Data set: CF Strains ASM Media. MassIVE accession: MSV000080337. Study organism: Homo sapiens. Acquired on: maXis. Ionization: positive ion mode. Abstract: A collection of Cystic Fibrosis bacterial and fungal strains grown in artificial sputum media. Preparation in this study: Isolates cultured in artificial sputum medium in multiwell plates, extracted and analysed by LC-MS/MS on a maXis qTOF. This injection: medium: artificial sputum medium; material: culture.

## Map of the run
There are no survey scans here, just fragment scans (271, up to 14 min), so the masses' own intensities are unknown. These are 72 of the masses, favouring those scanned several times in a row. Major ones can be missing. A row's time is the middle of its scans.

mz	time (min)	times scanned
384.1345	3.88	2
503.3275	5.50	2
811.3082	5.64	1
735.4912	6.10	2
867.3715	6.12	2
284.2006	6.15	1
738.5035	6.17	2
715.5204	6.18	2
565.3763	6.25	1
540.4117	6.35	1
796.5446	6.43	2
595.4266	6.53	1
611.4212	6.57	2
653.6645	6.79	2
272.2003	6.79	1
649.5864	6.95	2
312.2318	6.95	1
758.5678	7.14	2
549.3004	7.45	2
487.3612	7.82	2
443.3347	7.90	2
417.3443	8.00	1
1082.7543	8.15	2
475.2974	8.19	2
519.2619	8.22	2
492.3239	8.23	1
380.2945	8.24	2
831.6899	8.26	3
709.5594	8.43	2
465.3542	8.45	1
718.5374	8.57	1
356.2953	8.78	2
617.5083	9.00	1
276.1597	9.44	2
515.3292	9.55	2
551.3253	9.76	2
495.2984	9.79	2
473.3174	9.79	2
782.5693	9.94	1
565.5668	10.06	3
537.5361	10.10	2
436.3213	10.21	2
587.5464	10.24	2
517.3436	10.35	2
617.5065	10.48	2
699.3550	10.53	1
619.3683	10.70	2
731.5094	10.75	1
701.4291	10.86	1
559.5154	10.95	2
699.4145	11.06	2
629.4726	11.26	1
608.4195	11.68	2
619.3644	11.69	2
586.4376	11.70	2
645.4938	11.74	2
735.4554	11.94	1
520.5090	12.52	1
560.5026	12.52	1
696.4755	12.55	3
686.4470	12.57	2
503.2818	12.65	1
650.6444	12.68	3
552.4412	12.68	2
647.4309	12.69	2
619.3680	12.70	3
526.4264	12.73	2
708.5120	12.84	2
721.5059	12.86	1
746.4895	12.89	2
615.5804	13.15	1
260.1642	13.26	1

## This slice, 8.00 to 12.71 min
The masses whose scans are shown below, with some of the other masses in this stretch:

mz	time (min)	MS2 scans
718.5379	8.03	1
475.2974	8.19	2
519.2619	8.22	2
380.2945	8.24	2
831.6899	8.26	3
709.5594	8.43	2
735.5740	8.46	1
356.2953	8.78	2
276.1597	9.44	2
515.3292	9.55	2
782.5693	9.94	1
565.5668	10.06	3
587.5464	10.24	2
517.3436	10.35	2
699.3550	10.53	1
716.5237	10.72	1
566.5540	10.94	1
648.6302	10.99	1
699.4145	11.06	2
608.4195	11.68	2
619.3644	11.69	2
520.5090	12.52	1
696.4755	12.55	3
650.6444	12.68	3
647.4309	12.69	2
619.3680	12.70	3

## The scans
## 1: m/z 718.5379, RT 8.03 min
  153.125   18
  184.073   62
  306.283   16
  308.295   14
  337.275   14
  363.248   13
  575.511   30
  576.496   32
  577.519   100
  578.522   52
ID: Ion formula C39H77NO8P+; adduct and structure open.
Fragment ions: 577.519 C37H69O4+; 576.496 C36H66NO4+; 337.275 C21H37O3+; 308.295 C20H38NO+; 184.073 C5H15NO4P+

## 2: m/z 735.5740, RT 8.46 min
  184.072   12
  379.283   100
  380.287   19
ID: Ion formula C42H80NaO8+; adduct and structure open.

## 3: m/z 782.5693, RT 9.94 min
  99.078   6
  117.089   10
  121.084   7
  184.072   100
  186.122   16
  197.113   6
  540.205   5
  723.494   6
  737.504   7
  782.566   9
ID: C44H81NO8P+; most likely C44H80NO8P as [M+H]+. No structure assigned.
Fragment ions: 782.566 C44H81NO8P+ (precursor); 723.494 C41H72O8P+ (loss of C3H9N); 184.072 C5H15NO4P+

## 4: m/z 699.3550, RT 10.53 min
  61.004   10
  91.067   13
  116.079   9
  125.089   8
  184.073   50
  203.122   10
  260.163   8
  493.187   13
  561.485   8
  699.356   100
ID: Formula only (level 4): C38H44F2N8O3, [M+H]+.
Fragment ions: 699.356 C38H45F2N8O3+ (precursor); 203.122 C14H16F+; 125.089 C4H11F2N2+; 91.067 C3H8FN2+

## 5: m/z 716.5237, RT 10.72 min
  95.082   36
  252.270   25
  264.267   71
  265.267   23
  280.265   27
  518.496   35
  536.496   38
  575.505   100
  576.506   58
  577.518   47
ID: PE 34:2, C39H74NO8P, [M+H]+; phosphatidylethanolamine by its class-specific fragments.
Fragment ions: 577.518 C37H69O4+; 575.505 C37H67O4+; 518.496 C34H64NO2+; 280.265 C18H34NO+; 264.267 C18H34N+; 252.270 C17H34N+

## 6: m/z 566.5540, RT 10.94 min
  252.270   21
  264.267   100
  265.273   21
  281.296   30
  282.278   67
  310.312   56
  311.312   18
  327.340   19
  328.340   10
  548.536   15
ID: [M+H]+ of Cer 18:1;O2/18:0, C36H71NO3 (rule-based lipid annotation). Double-bond positions are not determined.
Fragment ions: 548.536 C36H70NO2+ (loss of H2O); 310.312 C20H40NO+; 282.278 C18H36NO+; 264.267 C18H34N+; 252.270 C17H34N+

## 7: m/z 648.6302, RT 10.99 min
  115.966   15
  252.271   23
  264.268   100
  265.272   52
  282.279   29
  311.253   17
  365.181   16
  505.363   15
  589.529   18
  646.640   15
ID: Fragments are those of a ceramide. Mass fits Cer 18:1;O2/24:1, C42H81NO3, as [M+H]+. Double-bond positions are not determined.
Fragment ions: 282.279 C18H36NO+; 264.268 C18H34N+; 252.271 C17H34N+

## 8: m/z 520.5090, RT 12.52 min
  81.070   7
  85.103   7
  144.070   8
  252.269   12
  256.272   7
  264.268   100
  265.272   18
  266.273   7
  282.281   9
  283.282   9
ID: Lipid: Cer 18:1;O2/16:0 (C34H67NO3, [M+H-H2O]+). Double-bond positions are not determined.
Fragment ions: 282.281 C18H36NO+; 264.268 C18H34N+; 252.269 C17H34N+; 81.070 C6H9+

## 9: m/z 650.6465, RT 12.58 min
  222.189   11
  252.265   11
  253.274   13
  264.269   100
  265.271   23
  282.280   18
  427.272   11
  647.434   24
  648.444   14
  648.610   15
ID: Fragments are those of a ceramide. Mass fits Cer 18:1;O2/24:0, C42H83NO3, as [M+H]+.
Fragment ions: 282.280 C18H36NO+; 264.269 C18H34N+

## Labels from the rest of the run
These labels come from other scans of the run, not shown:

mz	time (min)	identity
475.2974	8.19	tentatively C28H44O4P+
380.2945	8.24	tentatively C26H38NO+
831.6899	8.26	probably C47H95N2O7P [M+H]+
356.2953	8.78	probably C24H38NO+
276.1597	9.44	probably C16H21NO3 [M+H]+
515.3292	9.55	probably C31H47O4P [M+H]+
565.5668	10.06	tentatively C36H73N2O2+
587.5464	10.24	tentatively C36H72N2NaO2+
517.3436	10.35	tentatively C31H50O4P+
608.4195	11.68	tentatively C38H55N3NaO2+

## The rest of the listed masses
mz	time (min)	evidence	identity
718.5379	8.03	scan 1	C39H77NO8P+
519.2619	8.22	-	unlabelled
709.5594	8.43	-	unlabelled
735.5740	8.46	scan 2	C42H80NaO8+
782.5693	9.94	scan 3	probably C44H80NO8P [M+H]+
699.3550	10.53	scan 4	probably C38H44F2N8O3 [M+H]+
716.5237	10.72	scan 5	PE 34:2, C39H74NO8P [M+H]+
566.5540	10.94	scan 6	Cer 18:1;O2/18:0, C36H71NO3 [M+H]+
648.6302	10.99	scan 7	Cer 18:1;O2/24:1, C42H81NO3 [M+H]+
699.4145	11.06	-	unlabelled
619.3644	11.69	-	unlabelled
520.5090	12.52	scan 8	Cer 18:1;O2/16:0, C34H67NO3 [M+H-H2O]+
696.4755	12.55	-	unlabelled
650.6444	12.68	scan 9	Cer 18:1;O2/24:0, C42H83NO3 [M+H]+
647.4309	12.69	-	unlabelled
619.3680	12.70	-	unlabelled